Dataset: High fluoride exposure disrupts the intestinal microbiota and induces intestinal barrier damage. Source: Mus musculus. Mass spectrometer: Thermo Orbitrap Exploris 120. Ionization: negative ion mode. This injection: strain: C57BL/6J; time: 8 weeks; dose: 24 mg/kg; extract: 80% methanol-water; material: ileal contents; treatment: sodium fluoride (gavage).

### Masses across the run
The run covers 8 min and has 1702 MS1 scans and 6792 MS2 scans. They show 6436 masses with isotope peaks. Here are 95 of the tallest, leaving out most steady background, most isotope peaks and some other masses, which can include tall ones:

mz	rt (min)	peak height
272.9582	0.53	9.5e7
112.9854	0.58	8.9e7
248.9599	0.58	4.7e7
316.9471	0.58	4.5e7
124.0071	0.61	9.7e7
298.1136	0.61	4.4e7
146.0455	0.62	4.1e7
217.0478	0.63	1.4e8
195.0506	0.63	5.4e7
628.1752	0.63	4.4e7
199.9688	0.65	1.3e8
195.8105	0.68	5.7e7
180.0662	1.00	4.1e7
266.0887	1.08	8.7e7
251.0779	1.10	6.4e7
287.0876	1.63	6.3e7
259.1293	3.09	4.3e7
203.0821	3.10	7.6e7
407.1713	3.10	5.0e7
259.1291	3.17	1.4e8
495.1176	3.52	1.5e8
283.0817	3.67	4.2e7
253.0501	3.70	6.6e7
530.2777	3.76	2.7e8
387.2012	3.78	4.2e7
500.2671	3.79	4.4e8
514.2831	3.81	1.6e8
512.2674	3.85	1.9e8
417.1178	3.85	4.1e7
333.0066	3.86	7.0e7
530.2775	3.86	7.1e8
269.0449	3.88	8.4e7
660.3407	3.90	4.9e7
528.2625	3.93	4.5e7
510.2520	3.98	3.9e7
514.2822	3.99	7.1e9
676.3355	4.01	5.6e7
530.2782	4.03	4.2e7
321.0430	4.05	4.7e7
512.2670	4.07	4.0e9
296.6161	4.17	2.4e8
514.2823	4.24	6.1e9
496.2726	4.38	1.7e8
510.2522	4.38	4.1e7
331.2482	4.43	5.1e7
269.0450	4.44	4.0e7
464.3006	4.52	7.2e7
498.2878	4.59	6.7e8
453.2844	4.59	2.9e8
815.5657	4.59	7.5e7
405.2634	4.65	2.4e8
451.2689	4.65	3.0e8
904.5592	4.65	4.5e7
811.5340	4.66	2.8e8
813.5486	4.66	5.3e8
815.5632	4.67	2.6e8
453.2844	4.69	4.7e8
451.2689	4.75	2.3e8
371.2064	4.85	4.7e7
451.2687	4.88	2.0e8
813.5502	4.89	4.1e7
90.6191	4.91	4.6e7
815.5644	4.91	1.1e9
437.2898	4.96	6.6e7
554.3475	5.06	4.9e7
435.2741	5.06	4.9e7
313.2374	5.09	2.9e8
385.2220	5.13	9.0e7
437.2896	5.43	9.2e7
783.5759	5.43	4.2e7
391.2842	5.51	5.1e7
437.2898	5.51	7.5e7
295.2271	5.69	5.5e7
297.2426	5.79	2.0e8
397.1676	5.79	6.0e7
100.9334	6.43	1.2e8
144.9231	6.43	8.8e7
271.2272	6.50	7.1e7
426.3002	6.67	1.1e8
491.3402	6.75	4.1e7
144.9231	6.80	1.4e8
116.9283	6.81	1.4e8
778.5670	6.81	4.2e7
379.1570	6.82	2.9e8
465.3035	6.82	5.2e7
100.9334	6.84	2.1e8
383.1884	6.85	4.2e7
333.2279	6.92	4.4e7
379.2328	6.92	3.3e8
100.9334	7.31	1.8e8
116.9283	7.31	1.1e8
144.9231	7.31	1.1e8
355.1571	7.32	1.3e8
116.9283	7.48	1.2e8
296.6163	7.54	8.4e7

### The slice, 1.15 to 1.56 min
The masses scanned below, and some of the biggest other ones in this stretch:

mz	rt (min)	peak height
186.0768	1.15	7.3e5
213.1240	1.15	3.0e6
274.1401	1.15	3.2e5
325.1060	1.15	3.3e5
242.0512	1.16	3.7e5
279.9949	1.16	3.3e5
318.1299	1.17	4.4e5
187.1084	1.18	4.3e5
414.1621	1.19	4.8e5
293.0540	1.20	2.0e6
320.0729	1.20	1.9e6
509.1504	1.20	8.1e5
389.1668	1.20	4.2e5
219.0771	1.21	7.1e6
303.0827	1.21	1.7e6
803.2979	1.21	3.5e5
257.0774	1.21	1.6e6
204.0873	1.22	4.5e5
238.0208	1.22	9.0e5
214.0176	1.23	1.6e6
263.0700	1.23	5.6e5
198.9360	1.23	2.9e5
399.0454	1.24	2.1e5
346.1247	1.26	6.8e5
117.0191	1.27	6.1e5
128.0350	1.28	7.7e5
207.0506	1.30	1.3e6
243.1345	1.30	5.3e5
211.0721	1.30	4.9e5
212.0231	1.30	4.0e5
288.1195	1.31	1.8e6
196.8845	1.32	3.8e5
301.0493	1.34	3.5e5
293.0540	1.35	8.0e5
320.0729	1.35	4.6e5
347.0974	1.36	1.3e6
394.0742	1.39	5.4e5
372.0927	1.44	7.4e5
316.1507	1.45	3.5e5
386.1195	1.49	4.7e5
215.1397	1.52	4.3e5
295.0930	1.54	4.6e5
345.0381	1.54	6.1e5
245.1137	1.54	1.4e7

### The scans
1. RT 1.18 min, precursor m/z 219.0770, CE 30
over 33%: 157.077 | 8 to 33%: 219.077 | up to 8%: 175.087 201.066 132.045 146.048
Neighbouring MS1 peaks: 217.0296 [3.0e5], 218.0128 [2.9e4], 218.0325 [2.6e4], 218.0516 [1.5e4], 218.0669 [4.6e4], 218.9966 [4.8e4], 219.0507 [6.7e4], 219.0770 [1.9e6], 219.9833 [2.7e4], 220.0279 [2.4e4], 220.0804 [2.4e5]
Ion formula C11H11N2O3-; adduct and structure open. Confidence 1.00.
Peak assignments:
- 157.077 = C10H9N2- (CH2O3 lost)
- 175.087 = C10H11N2O- (CO2 lost)
- 201.066 = C11H9N2O2- (H2O lost)
- 219.077 = C11H11N2O3- (precursor)

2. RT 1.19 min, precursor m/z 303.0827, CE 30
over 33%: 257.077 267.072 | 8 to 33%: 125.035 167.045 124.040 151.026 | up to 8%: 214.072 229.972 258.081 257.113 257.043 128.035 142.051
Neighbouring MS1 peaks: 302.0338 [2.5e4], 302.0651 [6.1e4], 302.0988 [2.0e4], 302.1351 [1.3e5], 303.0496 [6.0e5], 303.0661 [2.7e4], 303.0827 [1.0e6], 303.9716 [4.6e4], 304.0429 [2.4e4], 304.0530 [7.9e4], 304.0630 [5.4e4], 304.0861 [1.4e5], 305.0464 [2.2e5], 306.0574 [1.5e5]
Ion formula C11H15N2O8-; adduct and structure open. Confidence 0.99. Likely class: Pyrimidine nucleosides.
Peak assignments:
- 124.040 = C6H6NO2- (C5H9NO6 lost)
- 125.035 = C5H5N2O2- (C6H10O6 lost)
- 167.045 = C7H7N2O3- (C4H8O5 lost)
- 214.072 = C9H12NO5- (C2H3NO3 lost)
- 257.077 = C10H13N2O6- (CH2O2 lost)

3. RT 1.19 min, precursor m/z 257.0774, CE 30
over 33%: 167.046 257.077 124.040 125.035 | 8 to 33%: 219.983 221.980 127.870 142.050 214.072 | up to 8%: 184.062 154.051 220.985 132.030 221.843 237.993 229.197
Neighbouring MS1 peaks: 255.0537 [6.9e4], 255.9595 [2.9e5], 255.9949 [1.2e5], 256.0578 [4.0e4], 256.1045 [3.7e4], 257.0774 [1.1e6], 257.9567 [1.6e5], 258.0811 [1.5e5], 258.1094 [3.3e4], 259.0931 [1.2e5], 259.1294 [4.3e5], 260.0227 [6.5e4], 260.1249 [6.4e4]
Appears at about the same time as scan 2, and the two masses fit one molecule, C10H14N2O6, as [M+HCOO]- there and [M-H]- here. [M-H]- of C10H14N2O6. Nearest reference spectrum 5-Methyluridine, Cc1cn(C2OC(CO)C(O)C2O)c(=O)[nH]c1=O; the fit is partial, so an isomer is as likely. Class: Nucleosides, nucleotides, and analogues > Pyrimidine nucleosides.
Peak assignments:
- 124.040 = C6H6NO2- (C4H7NO4 lost)
- 125.035 = C5H5N2O2- (C5H8O4 lost)
- 132.030 = C4H6NO4- (C6H7NO2 lost)
- 142.050 = C6H8NO3- (C4H5NO3 lost)
- 154.051 = C7H8NO3- (C3H5NO3 lost)
- 167.046 = C7H7N2O3- (C3H6O3 lost)
- 214.072 = C9H12NO5- (HNCO lost)
- 257.077 = C10H13N2O6- (precursor)

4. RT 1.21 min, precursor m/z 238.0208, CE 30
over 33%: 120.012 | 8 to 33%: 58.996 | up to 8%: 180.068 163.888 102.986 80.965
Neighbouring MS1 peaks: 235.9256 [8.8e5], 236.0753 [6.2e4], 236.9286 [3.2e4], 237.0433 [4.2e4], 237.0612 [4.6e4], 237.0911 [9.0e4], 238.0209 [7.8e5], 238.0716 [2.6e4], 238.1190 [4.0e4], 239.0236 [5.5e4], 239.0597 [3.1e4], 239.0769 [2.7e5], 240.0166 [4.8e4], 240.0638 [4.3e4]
Likely formula C7H13NO4S2 ([M-H]-, ion C7H12NO4S2-). Confidence 0.98. Likely class: Carboxylic acids and derivatives.
Candidates for C7H13NO4S2 [M-H]-, with the chance of each:
- CSC(CC(=O)O)SCC(N)C(=O)O (in silico) 0.13
- NC(CSCSCCC(=O)O)C(=O)O (in silico) 0.06
- COC(=O)CCSSCC(N)C(=O)O (in silico) 0.03
- something else 0.78
Peak assignments:
- 58.996 = C2H3S- (C5H9NO4S lost)
- 120.012 = C3H6NO2S- (C4H6O2S lost)

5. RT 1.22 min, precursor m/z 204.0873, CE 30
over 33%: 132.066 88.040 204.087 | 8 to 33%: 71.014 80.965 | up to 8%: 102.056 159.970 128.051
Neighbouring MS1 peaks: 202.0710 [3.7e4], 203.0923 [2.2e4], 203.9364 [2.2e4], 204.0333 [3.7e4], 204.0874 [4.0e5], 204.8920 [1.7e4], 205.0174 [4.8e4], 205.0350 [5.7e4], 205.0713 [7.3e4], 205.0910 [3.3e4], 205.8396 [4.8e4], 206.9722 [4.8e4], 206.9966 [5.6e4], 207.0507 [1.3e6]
Ion formula C8H14NO5-; adduct and structure open. Confidence 1.00.
Peak assignments:
- 71.014 = C3H3O2- (C5H11NO3 lost)
- 88.040 = C3H6NO2- (C5H8O3 lost)
- 102.056 = C4H8NO2- (C4H6O3 lost)
- 132.066 = C5H10NO3- (C3H4O2 lost)
- 204.087 = C8H14NO5- (precursor)

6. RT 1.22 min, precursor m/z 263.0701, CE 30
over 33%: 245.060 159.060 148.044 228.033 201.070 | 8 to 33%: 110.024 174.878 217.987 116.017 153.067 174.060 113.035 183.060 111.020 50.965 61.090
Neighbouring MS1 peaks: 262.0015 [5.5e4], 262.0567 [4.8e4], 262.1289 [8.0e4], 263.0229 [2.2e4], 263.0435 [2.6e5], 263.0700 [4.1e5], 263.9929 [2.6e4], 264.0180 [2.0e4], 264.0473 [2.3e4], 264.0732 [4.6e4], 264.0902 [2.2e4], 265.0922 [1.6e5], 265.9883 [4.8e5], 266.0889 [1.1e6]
Likely formula C9H16N2O5S ([M-H]-, ion C9H15N2O5S-). Confidence 0.99. Likely class: Carboxylic acids and derivatives.
Candidates for C9H16N2O5S [M-H]-, with the chance of each:
- Asp-Met, CSCCC(NC(=O)C(N)CC(=O)O)C(=O)O 0.48
- something else 0.52
Peak assignments:
- 110.024 = C5H4NO2- (C4H11NO3S lost)
- 111.020 = C4H3N2O2- (C5H12O3S lost)
- 113.035 = C4H5N2O2- (C5H10O3S lost)
- 116.017 = C4H6NOS- (C5H9NO4 lost)
- 148.044 = C5H10NO2S- (C4H5NO3 lost)
- 153.067 = C7H9N2O2- (C2H6O3S lost)
- 159.060 = C6H11N2OS- (C3H4O4 lost)
- 183.060 = C8H11N2OS- (CH4O4 lost)
- 201.070 = C8H13N2O2S- (CH2O3 lost)
- 228.033 = C9H10NO4S- (H2O + NH3 lost)
- 245.060 = C9H13N2O4S- (H2O lost)

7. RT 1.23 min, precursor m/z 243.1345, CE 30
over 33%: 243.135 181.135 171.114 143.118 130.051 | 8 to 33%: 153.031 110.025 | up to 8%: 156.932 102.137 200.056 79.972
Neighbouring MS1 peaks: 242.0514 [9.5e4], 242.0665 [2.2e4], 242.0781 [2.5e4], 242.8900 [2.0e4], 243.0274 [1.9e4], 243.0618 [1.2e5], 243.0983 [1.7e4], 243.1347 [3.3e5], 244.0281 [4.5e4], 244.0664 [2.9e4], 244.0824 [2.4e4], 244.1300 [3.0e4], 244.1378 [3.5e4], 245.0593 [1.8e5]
Likely formula C11H20N2O4 ([M-H]-, ion C11H19N2O4-). Confidence 0.97. Likely class: Carboxylic acids and derivatives.
Candidates for C11H20N2O4 [M-H]-, with the chance of each:
- CC(C)CC(N)C(=O)N1CC(O)CC1C(=O)O 0.30
- isoleucyl-hydroxyproline, CCC(C)C(N)C(=O)N1CC(O)CC1C(=O)O 0.24
- something else 0.46
Peak assignments:
- 110.025 = C5H4NO2- (C6H15NO2 lost)
- 130.051 = C5H8NO3- (C6H11NO lost)
- 143.118 = C7H15N2O- (C4H4O3 lost)
- 171.114 = C8H15N2O2- (C3H4O2 lost)
- 181.135 = C10H17N2O- (CH2O3 lost)
- 243.135 = C11H19N2O4- (precursor)

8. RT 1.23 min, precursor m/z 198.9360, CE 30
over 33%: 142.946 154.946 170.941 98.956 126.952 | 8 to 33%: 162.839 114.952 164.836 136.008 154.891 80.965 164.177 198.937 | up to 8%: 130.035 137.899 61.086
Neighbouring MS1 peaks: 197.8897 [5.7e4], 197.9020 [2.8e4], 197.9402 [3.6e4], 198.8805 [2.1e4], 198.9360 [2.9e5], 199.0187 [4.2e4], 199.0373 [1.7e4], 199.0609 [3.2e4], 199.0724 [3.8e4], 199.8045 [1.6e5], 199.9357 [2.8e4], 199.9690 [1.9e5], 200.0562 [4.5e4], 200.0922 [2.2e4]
Likely inorganic or metal-containing ion. Confidence 0.80.

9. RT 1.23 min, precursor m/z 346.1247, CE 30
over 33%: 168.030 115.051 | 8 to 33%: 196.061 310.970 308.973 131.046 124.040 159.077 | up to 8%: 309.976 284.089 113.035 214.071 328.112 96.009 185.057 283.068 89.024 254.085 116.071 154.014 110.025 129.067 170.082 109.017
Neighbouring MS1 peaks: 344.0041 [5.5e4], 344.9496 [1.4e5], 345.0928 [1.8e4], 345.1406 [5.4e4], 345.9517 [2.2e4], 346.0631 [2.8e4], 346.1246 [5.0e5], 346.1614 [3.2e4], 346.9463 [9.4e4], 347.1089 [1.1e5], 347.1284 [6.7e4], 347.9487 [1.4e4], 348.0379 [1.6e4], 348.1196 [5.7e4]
Likely formula C13H21N3O8 ([M-H]-, ion C13H20N3O8-). Confidence 0.95.
Candidates for C13H21N3O8 [M-H]-, with the chance of each:
- CC(=O)NC(C(=O)NC(CC(=O)O)C(=O)NC(C)C(=O)O)C(C)O (in silico) 0.20
- something else 0.80
Peak assignments:
- 113.035 = C4H5N2O2-
- 115.051 = C4H7N2O2-
- 124.040 = C6H6NO2-
- 131.046 = C4H7N2O3-
- 159.077 = C6H11N2O3- (C7H9NO5 lost)
- 168.030 = C7H6NO4- (C6H14N2O4 lost)
- 196.061 = C9H10NO4- (C4H10N2O4 lost)
- 284.089 = C11H14N3O6- (C2H6O2 lost)

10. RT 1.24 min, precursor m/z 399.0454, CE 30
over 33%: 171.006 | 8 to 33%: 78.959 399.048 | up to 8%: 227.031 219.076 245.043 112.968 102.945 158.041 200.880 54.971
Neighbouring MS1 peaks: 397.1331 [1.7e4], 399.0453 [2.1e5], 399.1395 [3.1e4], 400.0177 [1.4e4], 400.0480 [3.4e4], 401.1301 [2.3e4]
[M-H]- of C9H22O13P2; best candidate, uncertain: bis(glycerophospho)glycerol, O=P(O)(OCC(O)CO)OCC(O)COP(=O)(O)OCC(O)CO. Confidence 0.62.
Candidates for C9H22O13P2 [M-H]-, with the chance of each:
- bis(glycerophospho)glycerol, O=P(O)(OCC(O)CO)OCC(O)COP(=O)(O)OCC(O)CO 0.62
- O=P(O)(OCC(O)CO)OP(=O)(OCC(O)CO)OCC(O)CO 0.03
- something else 0.35
Peak assignments:
- 78.959 = O3P-
- 171.006 = C3H8O6P-
- 227.031 = C6H12O7P- (C3H9O6P lost)
- 245.043 = C6H14O8P- (C3H7O5P lost)
- 399.048 = C9H21O13P2- (precursor)

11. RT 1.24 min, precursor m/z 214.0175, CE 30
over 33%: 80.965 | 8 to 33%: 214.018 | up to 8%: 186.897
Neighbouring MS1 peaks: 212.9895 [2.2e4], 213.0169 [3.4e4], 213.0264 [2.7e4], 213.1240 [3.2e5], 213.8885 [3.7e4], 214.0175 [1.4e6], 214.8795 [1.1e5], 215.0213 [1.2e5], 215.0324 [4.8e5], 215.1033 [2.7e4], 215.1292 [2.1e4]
Likely formula C8H9NO4S ([M-H]-, ion C8H8NO4S-). Confidence 0.98.
Peak assignments:
- 80.965 = HO3S- (C8H7NO lost)
- 214.018 = C8H8NO4S- (precursor)

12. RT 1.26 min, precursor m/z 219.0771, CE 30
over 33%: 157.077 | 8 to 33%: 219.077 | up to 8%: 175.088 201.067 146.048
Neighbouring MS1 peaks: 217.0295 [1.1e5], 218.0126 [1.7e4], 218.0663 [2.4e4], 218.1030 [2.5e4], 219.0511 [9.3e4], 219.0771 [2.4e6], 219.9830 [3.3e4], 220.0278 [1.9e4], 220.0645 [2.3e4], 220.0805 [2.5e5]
Ion formula C11H11N2O3-; adduct and structure open. Confidence 1.00.
Peak assignments:
- 157.077 = C10H9N2- (CH2O3 lost)
- 175.088 = C10H11N2O- (CO2 lost)
- 201.067 = C11H9N2O2- (H2O lost)
- 219.077 = C11H11N2O3- (precursor)

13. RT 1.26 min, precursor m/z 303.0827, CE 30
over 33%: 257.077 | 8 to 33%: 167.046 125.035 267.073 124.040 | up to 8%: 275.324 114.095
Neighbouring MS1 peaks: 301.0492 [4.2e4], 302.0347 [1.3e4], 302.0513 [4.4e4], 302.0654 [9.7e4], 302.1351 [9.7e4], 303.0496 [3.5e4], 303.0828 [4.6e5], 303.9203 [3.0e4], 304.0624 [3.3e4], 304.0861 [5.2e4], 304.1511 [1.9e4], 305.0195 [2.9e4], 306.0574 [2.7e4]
Appears at about the same time as scan 3, and the two masses fit one molecule, C10H14N2O6, as [M-H]- there and [M+HCOO]- here. So this ion is probably C11H15N2O8-.
Peak assignments:
- 124.040 = C6H6NO2- (C5H9NO6 lost)
- 125.035 = C5H5N2O2- (C6H10O6 lost)
- 167.046 = C7H7N2O3- (C4H8O5 lost)
- 257.077 = C10H13N2O6- (CH2O2 lost)

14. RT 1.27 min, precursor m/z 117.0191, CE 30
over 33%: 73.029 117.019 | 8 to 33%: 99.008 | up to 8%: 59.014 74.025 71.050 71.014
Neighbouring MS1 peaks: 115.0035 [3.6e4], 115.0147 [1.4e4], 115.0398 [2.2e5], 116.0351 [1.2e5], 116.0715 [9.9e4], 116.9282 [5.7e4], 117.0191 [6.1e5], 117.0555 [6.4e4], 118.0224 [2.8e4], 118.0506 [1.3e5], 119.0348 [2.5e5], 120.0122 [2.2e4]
Ion formula C4H5O4-; adduct and structure open. Confidence 1.00.
Peak assignments:
- 59.014 = C2H3O2- (C2H2O2 lost)
- 73.029 = C3H5O2- (CO2 lost)
- 99.008 = C4H3O3- (H2O lost)
- 117.019 = C4H5O4- (precursor)

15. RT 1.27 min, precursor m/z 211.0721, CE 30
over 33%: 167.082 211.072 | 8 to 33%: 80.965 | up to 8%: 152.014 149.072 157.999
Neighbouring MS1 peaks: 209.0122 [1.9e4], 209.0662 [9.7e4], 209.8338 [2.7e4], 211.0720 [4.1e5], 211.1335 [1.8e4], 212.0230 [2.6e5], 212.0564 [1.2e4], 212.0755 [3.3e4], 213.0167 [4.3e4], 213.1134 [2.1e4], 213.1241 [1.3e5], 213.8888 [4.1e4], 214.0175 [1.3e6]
Likely formula C9H12N2O4 ([M-H]-, ion C9H11N2O4-). Confidence 0.99.
Peak assignments:
- 149.072 = C8H9N2O- (CH2O3 lost)
- 167.082 = C8H11N2O2- (CO2 lost)
- 211.072 = C9H11N2O4- (precursor)

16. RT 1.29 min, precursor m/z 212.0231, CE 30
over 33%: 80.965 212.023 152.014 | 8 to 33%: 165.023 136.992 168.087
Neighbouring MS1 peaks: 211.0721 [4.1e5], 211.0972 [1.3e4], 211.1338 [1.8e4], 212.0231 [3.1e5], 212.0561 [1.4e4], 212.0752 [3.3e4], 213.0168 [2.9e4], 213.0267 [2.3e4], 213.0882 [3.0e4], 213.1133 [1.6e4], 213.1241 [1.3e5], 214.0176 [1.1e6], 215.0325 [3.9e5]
Likely formula C5H11NO6S ([M-H]-, ion C5H10NO6S-). Confidence 0.99.
Peak assignments:
- 80.965 = HO3S- (C5H9NO3 lost)
- 136.992 = C3H5O4S- (C2H5NO2 lost)
- 212.023 = C5H10NO6S- (precursor)

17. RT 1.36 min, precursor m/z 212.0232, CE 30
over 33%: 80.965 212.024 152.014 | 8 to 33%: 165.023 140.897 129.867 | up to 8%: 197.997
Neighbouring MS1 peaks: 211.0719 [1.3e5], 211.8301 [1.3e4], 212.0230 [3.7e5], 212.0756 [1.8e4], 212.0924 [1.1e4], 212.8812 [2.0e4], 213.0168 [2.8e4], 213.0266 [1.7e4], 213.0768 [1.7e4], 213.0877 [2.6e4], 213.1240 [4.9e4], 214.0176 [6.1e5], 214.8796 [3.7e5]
Likely formula C5H11NO6S ([M-H]-, ion C5H10NO6S-). Confidence 0.97.
Peak assignments:
- 80.965 = HO3S- (C5H9NO3 lost)
- 212.024 = C5H10NO6S- (precursor)

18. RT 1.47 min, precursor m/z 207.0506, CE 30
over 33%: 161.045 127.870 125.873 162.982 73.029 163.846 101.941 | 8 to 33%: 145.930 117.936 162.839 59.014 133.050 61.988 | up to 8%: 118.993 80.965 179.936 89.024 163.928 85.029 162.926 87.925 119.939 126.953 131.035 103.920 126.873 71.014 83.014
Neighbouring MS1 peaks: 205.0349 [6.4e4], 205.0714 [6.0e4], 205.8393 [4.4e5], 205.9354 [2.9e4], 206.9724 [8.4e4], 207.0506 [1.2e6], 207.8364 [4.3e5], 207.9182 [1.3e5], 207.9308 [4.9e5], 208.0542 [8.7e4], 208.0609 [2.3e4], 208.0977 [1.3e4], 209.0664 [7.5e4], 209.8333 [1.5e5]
Ion formula C7H11O7-; adduct and structure open. Some main peaks are unassigned, so the spectrum may be mixed.

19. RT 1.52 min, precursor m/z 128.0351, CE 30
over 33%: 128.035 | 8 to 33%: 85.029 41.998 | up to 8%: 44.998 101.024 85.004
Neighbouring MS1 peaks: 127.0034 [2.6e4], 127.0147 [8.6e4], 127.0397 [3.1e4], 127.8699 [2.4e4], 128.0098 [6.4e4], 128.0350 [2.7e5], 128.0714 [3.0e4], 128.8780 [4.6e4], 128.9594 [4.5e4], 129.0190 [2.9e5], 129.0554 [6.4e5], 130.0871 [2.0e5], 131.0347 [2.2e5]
Ion formula C5H6NO3-; adduct and structure open. Possibly formed in the source. Confidence 1.00.
Peak assignments:
- 41.998 = CNO- (C4H6O2 lost)
- 44.998 = CHO2- (C4H5NO lost)
- 85.029 = C4H5O2- (HNCO lost)
- 101.024 = C4H5O3- (HCN lost)
- 128.035 = C5H6NO3- (precursor)

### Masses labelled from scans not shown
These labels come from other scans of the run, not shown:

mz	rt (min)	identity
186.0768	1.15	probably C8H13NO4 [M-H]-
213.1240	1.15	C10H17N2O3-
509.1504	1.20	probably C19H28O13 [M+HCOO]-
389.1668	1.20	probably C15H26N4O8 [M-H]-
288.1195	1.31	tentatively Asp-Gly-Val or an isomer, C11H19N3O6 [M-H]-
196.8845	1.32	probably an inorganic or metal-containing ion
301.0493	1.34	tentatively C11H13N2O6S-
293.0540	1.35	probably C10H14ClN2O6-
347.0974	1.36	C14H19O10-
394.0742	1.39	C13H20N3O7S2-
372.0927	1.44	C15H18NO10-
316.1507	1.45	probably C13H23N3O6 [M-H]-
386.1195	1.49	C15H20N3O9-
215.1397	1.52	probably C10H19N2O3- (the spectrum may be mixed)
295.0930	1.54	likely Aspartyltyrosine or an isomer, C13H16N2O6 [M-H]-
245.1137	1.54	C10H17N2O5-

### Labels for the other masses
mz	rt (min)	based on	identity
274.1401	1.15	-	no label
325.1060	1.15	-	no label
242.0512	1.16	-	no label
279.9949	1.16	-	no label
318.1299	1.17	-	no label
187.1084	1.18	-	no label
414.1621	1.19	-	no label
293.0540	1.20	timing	probably [M+Cl]- of the molecule that gives 257.0774 (tentatively 5-Methyluridine or an isomer)
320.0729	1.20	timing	probably [M+NO3]- of the molecule that gives 257.0774 (tentatively 5-Methyluridine or an isomer)
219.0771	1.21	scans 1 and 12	C11H11N2O3-
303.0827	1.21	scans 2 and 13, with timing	probably [M+HCOO]- of the molecule that gives 257.0774 (tentatively 5-Methyluridine or an isomer)
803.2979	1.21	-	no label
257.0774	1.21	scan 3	tentatively 5-Methyluridine or an isomer, C10H14N2O6 [M-H]-
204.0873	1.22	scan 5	C8H14NO5-
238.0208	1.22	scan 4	probably C7H13NO4S2 [M-H]-
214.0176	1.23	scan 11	probably C8H9NO4S [M-H]-
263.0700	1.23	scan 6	probably C9H16N2O5S [M-H]-
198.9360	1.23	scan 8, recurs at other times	probably an inorganic or metal-containing ion (perhaps background, or a peak's tail)
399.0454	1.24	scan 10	tentatively bis(glycerophospho)glycerol, C9H22O13P2 [M-H]-
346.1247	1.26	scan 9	probably C13H21N3O8 [M-H]-
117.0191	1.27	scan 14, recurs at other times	C4H5O4- (perhaps background, or a peak's tail)
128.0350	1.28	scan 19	C5H6NO3-
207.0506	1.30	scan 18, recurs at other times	probably C7H11O7- (the spectrum may be mixed) (perhaps background, or a peak's tail)
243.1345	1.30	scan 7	probably C11H20N2O4 [M-H]-
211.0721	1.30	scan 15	probably C9H12N2O4 [M-H]-
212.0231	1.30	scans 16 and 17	probably C5H11NO6S [M-H]-
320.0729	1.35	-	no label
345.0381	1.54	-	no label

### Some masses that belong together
- At 1.21 min, 4 masses probably come from one molecule, tentatively 5-Methyluridine or an isomer (C10H14N2O6): 257.0774 [M-H]-, 303.0827 [M+HCOO]-, 293.0540 [M+Cl]- and 320.0729 [M+NO3]-.